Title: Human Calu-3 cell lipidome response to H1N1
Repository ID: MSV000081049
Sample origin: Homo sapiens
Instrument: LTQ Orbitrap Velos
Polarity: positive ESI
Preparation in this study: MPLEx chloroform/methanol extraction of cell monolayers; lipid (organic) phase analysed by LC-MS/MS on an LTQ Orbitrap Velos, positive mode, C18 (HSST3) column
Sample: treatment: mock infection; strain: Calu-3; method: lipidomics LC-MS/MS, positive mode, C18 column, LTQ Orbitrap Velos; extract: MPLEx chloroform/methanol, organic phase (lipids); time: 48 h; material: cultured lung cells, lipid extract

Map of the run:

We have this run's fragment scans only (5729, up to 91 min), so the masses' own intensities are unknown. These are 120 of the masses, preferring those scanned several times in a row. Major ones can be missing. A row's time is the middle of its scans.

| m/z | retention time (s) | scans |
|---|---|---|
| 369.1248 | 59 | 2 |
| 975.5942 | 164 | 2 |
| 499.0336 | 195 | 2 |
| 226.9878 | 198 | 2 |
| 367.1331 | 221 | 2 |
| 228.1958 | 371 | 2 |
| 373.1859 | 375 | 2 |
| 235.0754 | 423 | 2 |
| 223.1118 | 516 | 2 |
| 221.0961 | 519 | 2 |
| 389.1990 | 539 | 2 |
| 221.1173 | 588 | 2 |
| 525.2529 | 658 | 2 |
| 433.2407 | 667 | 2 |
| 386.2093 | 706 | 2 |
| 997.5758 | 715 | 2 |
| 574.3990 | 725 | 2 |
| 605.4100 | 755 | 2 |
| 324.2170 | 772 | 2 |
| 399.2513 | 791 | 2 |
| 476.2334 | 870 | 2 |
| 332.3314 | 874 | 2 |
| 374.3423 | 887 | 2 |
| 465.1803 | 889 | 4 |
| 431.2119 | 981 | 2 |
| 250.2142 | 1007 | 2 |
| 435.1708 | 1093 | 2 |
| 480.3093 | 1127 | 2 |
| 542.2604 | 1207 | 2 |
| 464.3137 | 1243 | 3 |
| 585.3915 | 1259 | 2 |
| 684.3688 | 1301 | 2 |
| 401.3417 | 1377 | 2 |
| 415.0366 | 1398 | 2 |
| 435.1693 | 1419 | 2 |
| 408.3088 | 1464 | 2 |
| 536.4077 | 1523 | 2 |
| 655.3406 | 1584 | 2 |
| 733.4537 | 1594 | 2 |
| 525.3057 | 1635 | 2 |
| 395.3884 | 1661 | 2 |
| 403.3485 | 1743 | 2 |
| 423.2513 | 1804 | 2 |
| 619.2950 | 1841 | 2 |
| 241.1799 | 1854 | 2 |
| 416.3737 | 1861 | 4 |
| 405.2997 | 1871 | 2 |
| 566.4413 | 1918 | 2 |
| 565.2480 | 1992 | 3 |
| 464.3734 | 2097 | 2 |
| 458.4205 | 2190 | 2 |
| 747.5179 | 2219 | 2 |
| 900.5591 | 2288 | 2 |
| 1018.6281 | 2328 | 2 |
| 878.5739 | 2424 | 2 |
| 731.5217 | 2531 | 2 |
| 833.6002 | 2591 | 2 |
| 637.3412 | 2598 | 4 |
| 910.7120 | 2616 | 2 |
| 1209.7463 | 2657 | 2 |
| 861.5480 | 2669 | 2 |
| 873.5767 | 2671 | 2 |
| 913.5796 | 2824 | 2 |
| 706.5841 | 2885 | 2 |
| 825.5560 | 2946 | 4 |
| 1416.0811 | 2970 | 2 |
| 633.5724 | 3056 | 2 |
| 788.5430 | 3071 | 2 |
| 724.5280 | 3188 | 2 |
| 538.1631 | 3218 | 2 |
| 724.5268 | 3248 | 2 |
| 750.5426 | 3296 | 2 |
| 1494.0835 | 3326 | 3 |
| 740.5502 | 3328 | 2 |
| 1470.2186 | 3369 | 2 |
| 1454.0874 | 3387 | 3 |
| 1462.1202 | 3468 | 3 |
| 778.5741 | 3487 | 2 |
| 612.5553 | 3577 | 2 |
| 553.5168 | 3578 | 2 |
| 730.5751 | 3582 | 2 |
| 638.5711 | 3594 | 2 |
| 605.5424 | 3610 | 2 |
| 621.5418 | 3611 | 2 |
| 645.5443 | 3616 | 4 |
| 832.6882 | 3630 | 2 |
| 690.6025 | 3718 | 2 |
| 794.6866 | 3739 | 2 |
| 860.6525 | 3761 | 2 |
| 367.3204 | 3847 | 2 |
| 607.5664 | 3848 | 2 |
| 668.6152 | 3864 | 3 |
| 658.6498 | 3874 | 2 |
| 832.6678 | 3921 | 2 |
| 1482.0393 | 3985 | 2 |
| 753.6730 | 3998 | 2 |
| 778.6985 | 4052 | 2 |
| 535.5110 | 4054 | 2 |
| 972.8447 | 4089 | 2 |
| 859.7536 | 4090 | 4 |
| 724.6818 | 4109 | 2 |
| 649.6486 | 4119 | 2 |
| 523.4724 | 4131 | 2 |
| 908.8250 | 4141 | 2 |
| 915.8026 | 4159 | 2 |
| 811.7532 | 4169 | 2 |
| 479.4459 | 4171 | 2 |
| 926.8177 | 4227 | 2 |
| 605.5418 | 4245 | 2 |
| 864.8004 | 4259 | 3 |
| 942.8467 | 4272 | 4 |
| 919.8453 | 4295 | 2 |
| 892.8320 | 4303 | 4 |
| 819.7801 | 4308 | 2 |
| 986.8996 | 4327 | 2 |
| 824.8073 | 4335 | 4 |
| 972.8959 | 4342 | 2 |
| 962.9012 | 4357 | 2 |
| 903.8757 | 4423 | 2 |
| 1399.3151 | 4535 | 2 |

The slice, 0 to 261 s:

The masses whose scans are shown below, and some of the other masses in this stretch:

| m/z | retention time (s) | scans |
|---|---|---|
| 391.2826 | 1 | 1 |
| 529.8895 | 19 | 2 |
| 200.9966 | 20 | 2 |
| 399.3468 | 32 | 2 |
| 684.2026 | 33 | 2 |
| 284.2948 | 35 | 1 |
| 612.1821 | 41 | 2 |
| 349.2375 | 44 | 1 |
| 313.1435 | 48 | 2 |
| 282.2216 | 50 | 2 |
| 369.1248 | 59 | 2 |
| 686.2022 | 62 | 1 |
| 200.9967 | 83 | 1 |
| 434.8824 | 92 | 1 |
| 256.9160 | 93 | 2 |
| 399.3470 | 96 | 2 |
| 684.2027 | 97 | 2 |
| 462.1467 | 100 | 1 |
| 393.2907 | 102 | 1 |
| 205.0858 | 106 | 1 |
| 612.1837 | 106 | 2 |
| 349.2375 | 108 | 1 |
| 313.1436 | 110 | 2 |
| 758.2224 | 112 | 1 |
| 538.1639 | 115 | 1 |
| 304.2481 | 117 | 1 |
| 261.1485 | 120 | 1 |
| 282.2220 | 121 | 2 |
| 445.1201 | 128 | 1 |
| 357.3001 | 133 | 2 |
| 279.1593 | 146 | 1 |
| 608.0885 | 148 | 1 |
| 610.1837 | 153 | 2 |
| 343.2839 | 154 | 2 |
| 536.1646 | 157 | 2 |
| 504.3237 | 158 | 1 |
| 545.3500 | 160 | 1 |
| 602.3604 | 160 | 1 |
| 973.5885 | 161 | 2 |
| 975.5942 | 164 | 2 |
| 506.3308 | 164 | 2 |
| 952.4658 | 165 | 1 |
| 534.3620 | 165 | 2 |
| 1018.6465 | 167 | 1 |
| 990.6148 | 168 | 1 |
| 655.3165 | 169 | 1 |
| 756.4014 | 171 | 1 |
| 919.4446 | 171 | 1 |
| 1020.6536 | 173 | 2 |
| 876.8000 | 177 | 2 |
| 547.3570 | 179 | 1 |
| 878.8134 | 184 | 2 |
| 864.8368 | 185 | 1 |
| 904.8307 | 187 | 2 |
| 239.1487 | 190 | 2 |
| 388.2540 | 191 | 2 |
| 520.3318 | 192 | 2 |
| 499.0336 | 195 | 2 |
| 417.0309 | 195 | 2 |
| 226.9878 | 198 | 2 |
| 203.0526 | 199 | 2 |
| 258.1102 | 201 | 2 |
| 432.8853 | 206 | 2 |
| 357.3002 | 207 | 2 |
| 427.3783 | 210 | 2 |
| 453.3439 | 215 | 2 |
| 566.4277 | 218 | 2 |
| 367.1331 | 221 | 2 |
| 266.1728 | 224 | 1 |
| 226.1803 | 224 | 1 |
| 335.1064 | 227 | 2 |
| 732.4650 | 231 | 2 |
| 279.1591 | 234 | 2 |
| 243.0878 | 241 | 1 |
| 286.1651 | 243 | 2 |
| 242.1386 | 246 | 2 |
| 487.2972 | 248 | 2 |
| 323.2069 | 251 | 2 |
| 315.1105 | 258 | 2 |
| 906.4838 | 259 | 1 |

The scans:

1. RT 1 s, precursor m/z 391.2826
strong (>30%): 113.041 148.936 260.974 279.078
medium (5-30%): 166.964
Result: Ion formula probably C22H40NaO4+. Much of the strong signal is not assigned to this ion.

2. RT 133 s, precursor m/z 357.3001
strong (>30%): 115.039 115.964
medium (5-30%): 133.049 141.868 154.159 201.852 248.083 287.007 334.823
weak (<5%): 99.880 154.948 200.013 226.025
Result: Ion C21H41O4+, likely [M+H]+ of C21H40O4; structure open. Likely class: Fatty Acyls.
Peak formulas, by exact mass: m/z 133.049 C5H9O4+ | m/z 115.039 C5H7O3+

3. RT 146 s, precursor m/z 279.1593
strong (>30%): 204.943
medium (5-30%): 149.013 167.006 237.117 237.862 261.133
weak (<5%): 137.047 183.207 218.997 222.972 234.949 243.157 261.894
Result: Ion formula probably C16H23O4+. This scan alone may not settle the call. Much of the strong signal is not assigned to this ion.

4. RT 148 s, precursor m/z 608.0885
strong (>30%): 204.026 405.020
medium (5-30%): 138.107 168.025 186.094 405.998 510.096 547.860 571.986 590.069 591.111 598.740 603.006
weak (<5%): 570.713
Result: Ion formula probably C17H28N3O17P2+.
Peak formulas, by exact mass: m/z 204.026 C3H11NO7P+

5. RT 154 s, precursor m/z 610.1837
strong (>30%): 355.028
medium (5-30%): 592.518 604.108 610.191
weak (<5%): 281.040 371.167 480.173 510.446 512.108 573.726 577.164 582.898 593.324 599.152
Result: Likely siloxane background ion. This scan alone may not settle the call.

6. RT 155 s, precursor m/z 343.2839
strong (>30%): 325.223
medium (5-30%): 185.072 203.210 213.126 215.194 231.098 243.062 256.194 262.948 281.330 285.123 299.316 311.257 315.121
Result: Ion formula probably C20H39O4+. Much of the strong signal is not assigned to this ion.

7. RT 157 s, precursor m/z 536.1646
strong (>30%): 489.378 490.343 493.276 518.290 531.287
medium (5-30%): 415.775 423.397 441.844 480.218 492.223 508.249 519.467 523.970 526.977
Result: Likely siloxane background ion. This scan alone may not settle the call.

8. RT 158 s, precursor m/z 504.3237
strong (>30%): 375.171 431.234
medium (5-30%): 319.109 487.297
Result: Ion formula probably C29H47NO4P+.
Peak formulas, by exact mass: m/z 487.297 C29H44O4P+ loss of NH3 | m/z 431.234 C25H36O4P+ loss of C4H11N | m/z 375.171 C21H28O4P+ | m/z 319.109 C17H20O4P+
Possible structures for C29H43O4P [M+NH4]+ (probability): CC(C)(C)c1cc2c(c(C(C)(C)C)c1)OP(=O)(O)Oc1c(cc(C(C)(C)C)cc1C(C)(C)C)C2 0.29 | none of these 0.71

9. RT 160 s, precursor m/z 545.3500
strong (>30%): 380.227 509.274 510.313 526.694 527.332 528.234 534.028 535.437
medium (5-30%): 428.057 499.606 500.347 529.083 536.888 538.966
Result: Ion formula probably C31H50N2O4P+. This ion alone may not settle the call. Much of the strong signal is not assigned to this ion.

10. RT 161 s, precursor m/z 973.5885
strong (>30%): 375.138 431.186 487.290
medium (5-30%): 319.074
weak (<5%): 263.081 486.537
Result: Ion formula probably C58H87O8P2+. This scan alone may not settle the call.
Peak formulas, by exact mass: m/z 431.186 C27H27O5+ | m/z 375.138 C27H19O2+

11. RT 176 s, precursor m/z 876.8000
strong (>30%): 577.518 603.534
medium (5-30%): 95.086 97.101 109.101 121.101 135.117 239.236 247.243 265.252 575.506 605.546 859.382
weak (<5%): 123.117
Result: triacylglycerol; TG 52:2; C55H102O6; [M+NH4]+.
Peak formulas, by exact mass: m/z 603.534 C39H71O4+ | m/z 577.518 C37H69O4+ | m/z 265.252 C18H33O+ | m/z 247.243 C18H31+ | m/z 239.236 C16H31O+ | m/z 135.117 C10H15+ | m/z 123.117 C9H15+ | m/z 121.101 C9H13+ | m/z 109.101 C8H13+ | m/z 97.101 C7H13+ | m/z 95.086 C7H11+

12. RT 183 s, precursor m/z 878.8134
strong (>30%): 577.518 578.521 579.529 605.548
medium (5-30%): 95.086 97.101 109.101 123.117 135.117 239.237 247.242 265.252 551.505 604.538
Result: triacylglycerol; TG 52:1; C55H104O6; [M+NH4]+.
Peak formulas, by exact mass: m/z 605.548 C39H73O4+ | m/z 577.518 C37H69O4+ | m/z 551.505 C35H67O4+ | m/z 265.252 C18H33O+ | m/z 247.242 C18H31+ | m/z 239.237 C16H31O+ | m/z 135.117 C10H15+ | m/z 123.117 C9H15+ | m/z 109.101 C8H13+ | m/z 97.101 C7H13+ | m/z 95.086 C7H11+

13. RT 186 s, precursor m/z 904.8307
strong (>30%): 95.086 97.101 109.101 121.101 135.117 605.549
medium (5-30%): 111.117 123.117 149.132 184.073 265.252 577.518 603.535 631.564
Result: [M+NH4]+ of TG 54:2, C57H106O6 (rule-based lipid annotation).
Peak formulas, by exact mass: m/z 631.564 C41H75O4+ | m/z 605.549 C39H73O4+ | m/z 603.535 C39H71O4+ | m/z 577.518 C37H69O4+ | m/z 265.252 C18H33O+ | m/z 149.132 C11H17+ | m/z 135.117 C10H15+ | m/z 123.117 C9H15+ | m/z 121.101 C9H13+ | m/z 111.117 C8H15+ | m/z 109.101 C8H13+ | m/z 97.101 C7H13+ | m/z 95.086 C7H11+

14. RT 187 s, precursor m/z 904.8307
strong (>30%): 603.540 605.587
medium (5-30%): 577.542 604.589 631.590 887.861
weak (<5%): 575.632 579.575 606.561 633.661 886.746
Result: Composition C57H110NO6+; not identified further. Likely class: Glycerolipids.
Peak formulas, by exact mass: m/z 631.590 C41H77NO3+• | m/z 605.587 C40H77O3+

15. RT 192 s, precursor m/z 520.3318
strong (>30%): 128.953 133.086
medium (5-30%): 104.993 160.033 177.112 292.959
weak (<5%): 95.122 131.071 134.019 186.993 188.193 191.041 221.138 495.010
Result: [M+NH4]+ of C22H46O12; best candidate, uncertain: undecaethylene glycol, OCCOCCOCCOCCOCCOCCOCCOCCOCCOCCOCCO. This scan alone may not settle the call.
Peak formulas, by exact mass: m/z 221.138 C10H21O5+ | m/z 177.112 C8H17O4+ | m/z 133.086 C6H13O3+ | m/z 131.071 C6H11O3+
Possible structures for C22H46O12 [M+NH4]+ (probability): undecaethylene glycol, OCCOCCOCCOCCOCCOCCOCCOCCOCCOCCOCCO 0.66 | none of these 0.34

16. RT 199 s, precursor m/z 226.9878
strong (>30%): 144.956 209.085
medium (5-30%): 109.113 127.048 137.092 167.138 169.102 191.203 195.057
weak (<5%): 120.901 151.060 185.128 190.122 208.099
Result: Probably not a sample metabolite as such: salt cluster ion, C4H7O5Na4+. This scan alone may not settle the call.

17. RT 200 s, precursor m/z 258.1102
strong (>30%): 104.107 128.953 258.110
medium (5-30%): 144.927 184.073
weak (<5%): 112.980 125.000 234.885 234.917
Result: Composition C8H21NO6P+; not identified further. Likely class: Glycerophospholipids.
Peak formulas, by exact mass: m/z 258.110 C8H21NO6P+ precursor | m/z 184.073 C5H15NO4P+ loss of C3H6O2 | m/z 125.000 C2H6O4P+ | m/z 104.107 C5H14NO+

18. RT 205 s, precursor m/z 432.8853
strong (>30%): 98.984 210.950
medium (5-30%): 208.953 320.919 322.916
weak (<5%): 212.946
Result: Likely inorganic or metal-containing ion.

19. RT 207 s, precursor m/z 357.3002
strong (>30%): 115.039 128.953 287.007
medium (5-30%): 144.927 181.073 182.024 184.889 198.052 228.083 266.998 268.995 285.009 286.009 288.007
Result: Ion formula probably C21H41O4+. This scan alone may not settle the call. Much of the strong signal is not assigned to this ion.

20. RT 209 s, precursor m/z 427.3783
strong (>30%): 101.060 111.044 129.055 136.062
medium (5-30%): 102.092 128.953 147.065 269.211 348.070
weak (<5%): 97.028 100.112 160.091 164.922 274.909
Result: Composition C26H51O4+; not identified further. Likely class: Fatty Acyls.
Peak formulas, by exact mass: m/z 269.211 C16H29O3+ | m/z 147.065 C6H11O4+ | m/z 129.055 C6H9O3+ | m/z 111.044 C6H7O2+ | m/z 101.060 C5H9O2+

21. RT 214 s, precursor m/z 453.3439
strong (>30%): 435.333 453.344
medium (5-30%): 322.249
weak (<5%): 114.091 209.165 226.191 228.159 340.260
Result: Ion C24H45N4O4+, likely [M+H]+ of C24H44N4O4; structure open.
Peak formulas, by exact mass: m/z 453.344 C24H45N4O4+ precursor | m/z 435.333 C24H43N4O3+ loss of H2O | m/z 340.260 C18H34N3O3+ | m/z 322.249 C18H32N3O2+ | m/z 209.165 C12H21N2O+
Possible structures for C24H44N4O4 [M+H]+ (probability): O=C1CCCCCNC(=O)CCCCCNC(=O)CCCCCNC(=O)CCCCCN1 0.18 | CC1CCCC(=O)NCCCCCC(=O)NCCCCCC(=O)NCCCCCC(=O)N1 (in silico) 0.05 | none of these 0.77

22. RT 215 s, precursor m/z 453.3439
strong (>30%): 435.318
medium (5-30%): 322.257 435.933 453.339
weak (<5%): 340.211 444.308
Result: Composition C24H45N4O4+; not identified further. This scan alone may not settle the call. Much of the strong signal is not assigned to this ion.

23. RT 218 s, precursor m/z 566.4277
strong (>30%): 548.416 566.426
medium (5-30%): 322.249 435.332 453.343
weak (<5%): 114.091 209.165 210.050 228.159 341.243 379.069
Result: Ion C30H56N5O5+, likely [M+H]+ of C30H55N5O5; structure open.
Peak formulas, by exact mass: m/z 566.426 C30H56N5O5+ precursor | m/z 548.416 C30H54N5O4+ loss of H2O | m/z 453.343 C24H45N4O4+ | m/z 435.332 C24H43N4O3+ | m/z 322.249 C18H32N3O2+ | m/z 209.165 C12H21N2O+
Possible structures for C30H55N5O5 [M+H]+ (probability): O=C1CCCCCNC(=O)CCCCCNC(=O)CCCCCNC(=O)CCCCCNC(=O)CCCCCN1 0.45 | none of these 0.55

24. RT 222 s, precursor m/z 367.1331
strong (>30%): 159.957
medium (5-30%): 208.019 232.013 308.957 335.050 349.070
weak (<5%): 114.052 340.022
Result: [M+H]+ of C17H22N2O5S; best candidate, uncertain: COC(=O)C(NC(=O)Cc1ccccc1)C1NC(C(=O)O)C(C)(C)S1. This scan alone may not settle the call.
Peak formulas, by exact mass: m/z 208.019 C10H8O3S+• | m/z 159.957 C3N2O4S+•
Possible structures for C17H22N2O5S [M+H]+ (probability): COC(=O)C(NC(=O)Cc1ccccc1)C1NC(C(=O)O)C(C)(C)S1 0.67 | none of these 0.33

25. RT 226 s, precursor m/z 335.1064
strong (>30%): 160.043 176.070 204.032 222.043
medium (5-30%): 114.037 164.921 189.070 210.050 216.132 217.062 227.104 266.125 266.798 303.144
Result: [M+H]+ of C16H18N2O4S; a weak lead is Penicillin G, CC1(C)SC2C(NC(=O)Cc3ccccc3)C(=O)N2C1C(=O)O or something close to it.
Peak formulas, by exact mass: m/z 210.050 C14H10S+• | m/z 204.032 C7H10NO4S+ | m/z 176.070 C10H10NO2+ | m/z 160.043 C6H10NO2S+ | m/z 114.037 C5H8NS+
Possible structures for C16H18N2O4S [M+H]+ (probability): Penicillin G, CC1(C)SC2C(NC(=O)Cc3ccccc3)C(=O)N2C1C(=O)O 0.50 | benzylpenillic acid, CC1(C)SC2C(C(=O)O)N=C(Cc3ccccc3)N2C1C(=O)O 0.04 | none of these 0.46

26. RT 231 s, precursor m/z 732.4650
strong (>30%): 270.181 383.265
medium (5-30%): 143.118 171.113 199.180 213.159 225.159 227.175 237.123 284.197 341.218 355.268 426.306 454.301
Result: Ion C37H62N7O8+, likely [M+H]+ of C37H61N7O8; structure open.
Peak formulas, by exact mass: m/z 454.301 C22H40N5O5+ | m/z 355.268 C16H33N7O2+• | m/z 284.197 C14H26N3O3+ | m/z 270.181 C13H24N3O3+ | m/z 237.123 C12H17N2O3+ | m/z 227.175 C12H23N2O2+ | m/z 225.159 C12H21N2O2+ | m/z 213.159 C11H21N2O2+ | m/z 199.180 C11H23N2O+ | m/z 171.113 C8H15N2O2+ | m/z 143.118 C7H15N2O+

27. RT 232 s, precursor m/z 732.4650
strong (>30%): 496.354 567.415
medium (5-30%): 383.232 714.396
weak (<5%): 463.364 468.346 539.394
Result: Ion C37H62N7O8+, likely [M+H]+ of C37H61N7O8; structure open. This scan alone may not settle the call.
Peak formulas, by exact mass: m/z 496.354 C30H46N3O3+ | m/z 383.232 C23H31N2O3+

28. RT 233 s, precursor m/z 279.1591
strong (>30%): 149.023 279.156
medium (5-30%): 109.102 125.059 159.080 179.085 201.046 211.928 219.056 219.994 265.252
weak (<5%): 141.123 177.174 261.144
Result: Ion C16H23O4+, likely [M+H]+ of C16H22O4; structure open. Likely class: Benzene and substituted derivatives.
Peak formulas, by exact mass: m/z 179.085 C14H11+ | m/z 159.080 C11H11O+ | m/z 149.023 C8H5O3+ | m/z 125.059 C7H9O2+ | m/z 109.102 C8H13+

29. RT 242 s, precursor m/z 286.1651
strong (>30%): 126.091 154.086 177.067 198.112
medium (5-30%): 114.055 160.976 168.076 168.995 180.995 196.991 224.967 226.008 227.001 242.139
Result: Low-mass fragments fit 126.091 C7H12NO+, 114.055 C5H8NO2+.

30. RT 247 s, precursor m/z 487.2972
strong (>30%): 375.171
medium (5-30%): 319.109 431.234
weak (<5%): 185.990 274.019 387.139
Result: Ion C29H44O4P+, likely [M+H]+ of C29H43O4P; structure open. Likely class: Organic phosphoric acids and derivatives.
Peak formulas, by exact mass: m/z 431.234 C25H36O4P+ loss of C4H8 | m/z 375.171 C21H28O4P+ | m/z 319.109 C17H20O4P+
Possible structures for C29H43O4P [M+H]+ (probability): CC(C)(C)c1cc2c(c(C(C)(C)C)c1)OP(=O)(O)Oc1c(cc(C(C)(C)C)cc1C(C)(C)C)C2 0.32 | CC(C)(C)c1ccc2c(C(C)(C)C)c1Cc1c(C(C)(C)C)ccc(c1C(C)(C)C)OP(=O)(O)O2 0.04 | COP1(=O)Oc2c(cc(C(C)(C)C)cc2C(C)(C)C)-c2cc(C(C)(C)C)cc(C(C)(C)C)c2O1 0.04 | CC(C)(C)c1cc2c(c(C(C)(C)C)c1)Cc1c(cc(C(C)(C)C)cc1C(C)(C)C)OP(=O)(O)O2 0.04 | none of these 0.56

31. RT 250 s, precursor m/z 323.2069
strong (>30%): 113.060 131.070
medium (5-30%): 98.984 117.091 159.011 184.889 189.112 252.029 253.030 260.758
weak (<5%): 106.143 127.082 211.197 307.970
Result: Tentative formulas, best first: C15H31O7+, score 0.32. Low-mass fragments fit 131.070 C6H11O3+, 117.091 C6H13O2+, 113.060 C6H9O2+.

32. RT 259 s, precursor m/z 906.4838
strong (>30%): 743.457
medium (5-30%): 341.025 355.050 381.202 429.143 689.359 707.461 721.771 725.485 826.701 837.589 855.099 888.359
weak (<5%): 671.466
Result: Composition C47H72NO16+; not identified further.
Peak formulas, by exact mass: m/z 743.457 C39H67O13+ | m/z 707.461 C39H65NO10+• | m/z 689.359 C33H55NO14+• | m/z 671.466 C44H63O5+ | m/z 429.143 C22H23NO8+• | m/z 355.050 C11H15O13+

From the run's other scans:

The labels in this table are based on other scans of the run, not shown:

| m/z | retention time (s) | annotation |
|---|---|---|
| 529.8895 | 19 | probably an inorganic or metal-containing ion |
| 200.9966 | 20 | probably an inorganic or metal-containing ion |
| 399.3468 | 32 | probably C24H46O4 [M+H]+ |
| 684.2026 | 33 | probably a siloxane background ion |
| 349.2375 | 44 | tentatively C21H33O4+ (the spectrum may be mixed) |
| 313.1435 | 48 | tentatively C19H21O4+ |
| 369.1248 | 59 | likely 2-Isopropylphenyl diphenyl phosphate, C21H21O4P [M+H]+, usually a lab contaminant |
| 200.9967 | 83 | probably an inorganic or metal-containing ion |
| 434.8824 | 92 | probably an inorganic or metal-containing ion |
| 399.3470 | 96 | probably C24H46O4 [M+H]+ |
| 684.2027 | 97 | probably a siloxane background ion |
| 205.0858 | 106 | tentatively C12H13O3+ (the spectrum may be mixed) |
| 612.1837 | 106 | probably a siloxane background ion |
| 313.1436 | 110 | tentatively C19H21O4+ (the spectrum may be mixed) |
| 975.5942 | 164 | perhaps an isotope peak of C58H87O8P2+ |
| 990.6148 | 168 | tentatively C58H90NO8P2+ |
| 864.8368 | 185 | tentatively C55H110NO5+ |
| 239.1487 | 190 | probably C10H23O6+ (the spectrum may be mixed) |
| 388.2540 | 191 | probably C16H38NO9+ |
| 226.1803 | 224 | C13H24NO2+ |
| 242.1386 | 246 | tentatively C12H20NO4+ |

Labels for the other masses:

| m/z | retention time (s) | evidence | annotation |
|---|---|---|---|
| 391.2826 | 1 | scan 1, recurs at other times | tentatively C22H40NaO4+ (the spectrum may be mixed) (perhaps background, or a peak's tail) |
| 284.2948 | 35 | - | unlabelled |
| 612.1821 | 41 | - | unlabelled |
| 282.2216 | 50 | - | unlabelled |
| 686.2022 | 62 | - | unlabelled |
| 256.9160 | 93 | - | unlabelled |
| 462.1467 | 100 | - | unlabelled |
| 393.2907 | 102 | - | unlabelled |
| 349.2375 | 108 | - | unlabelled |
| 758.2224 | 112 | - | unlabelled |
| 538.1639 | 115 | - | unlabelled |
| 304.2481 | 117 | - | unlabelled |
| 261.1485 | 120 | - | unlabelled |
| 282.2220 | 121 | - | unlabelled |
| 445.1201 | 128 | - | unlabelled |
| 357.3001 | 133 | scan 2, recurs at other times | probably C21H40O4 [M+H]+ (perhaps background, or a peak's tail) |
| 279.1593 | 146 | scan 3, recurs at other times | tentatively C16H23O4+ (the spectrum may be mixed) (perhaps background, or a peak's tail) |
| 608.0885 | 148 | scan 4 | tentatively C17H28N3O17P2+ |
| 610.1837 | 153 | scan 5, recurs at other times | probably a siloxane background ion (perhaps background, or a peak's tail) |
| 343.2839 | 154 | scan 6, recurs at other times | tentatively C20H39O4+ (the spectrum may be mixed) (perhaps background, or a peak's tail) |
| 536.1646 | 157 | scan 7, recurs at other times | probably a siloxane background ion (perhaps background, or a peak's tail) |
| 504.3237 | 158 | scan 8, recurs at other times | tentatively C29H47NO4P+ (perhaps background, or a peak's tail) |
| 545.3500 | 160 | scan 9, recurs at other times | tentatively C31H50N2O4P+ (the spectrum may be mixed) (perhaps background, or a peak's tail) |
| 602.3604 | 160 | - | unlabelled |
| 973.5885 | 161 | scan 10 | tentatively C58H87O8P2+ |
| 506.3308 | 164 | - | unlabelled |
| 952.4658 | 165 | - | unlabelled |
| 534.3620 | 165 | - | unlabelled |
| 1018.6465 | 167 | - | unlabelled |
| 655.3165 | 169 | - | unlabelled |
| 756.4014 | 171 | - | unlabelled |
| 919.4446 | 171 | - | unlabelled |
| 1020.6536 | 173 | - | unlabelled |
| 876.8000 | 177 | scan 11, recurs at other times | TG 52:2, C55H102O6 [M+NH4]+ (perhaps background, or a peak's tail) |
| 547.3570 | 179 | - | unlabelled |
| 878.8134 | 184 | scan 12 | TG 52:1, C55H104O6 [M+NH4]+ |
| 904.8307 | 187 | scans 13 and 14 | TG 54:2, C57H106O6 [M+NH4]+ |
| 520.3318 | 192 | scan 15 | tentatively undecaethylene glycol, C22H46O12 [M+NH4]+, usually a lab contaminant |
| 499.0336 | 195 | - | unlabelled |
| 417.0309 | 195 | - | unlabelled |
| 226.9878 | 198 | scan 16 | probably a salt cluster ion |
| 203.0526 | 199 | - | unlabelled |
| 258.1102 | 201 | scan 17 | C8H21NO6P+ |
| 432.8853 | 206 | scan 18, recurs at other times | probably an inorganic or metal-containing ion (perhaps background, or a peak's tail) |
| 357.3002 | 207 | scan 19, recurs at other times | tentatively C21H41O4+ (the spectrum may be mixed) (perhaps background, or a peak's tail) |
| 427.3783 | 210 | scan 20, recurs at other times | C26H51O4+ (perhaps background, or a peak's tail) |
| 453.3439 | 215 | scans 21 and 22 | probably C24H44N4O4 [M+H]+ |
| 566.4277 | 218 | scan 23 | probably C30H55N5O5 [M+H]+ |
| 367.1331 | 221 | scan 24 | tentatively COC(=O)C(NC(=O)Cc1ccccc1)C1NC(C(=O)O)C(C)(C)S1, C17H22N2O5S [M+H]+ |
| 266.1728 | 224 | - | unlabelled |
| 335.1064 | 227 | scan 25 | tentatively Penicillin G or an isomer, C16H18N2O4S [M+H]+ |
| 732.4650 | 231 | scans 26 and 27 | probably C37H61N7O8 [M+H]+ |
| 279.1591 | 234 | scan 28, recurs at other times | probably C16H22O4 [M+H]+ (perhaps background, or a peak's tail) |
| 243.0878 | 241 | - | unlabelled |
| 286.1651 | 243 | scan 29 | unlabelled |
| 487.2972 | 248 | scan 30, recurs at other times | probably C29H43O4P [M+H]+ (perhaps background, or a peak's tail) |
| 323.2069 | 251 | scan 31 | unlabelled |
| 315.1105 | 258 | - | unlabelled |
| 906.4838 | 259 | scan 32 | C47H72NO16+ |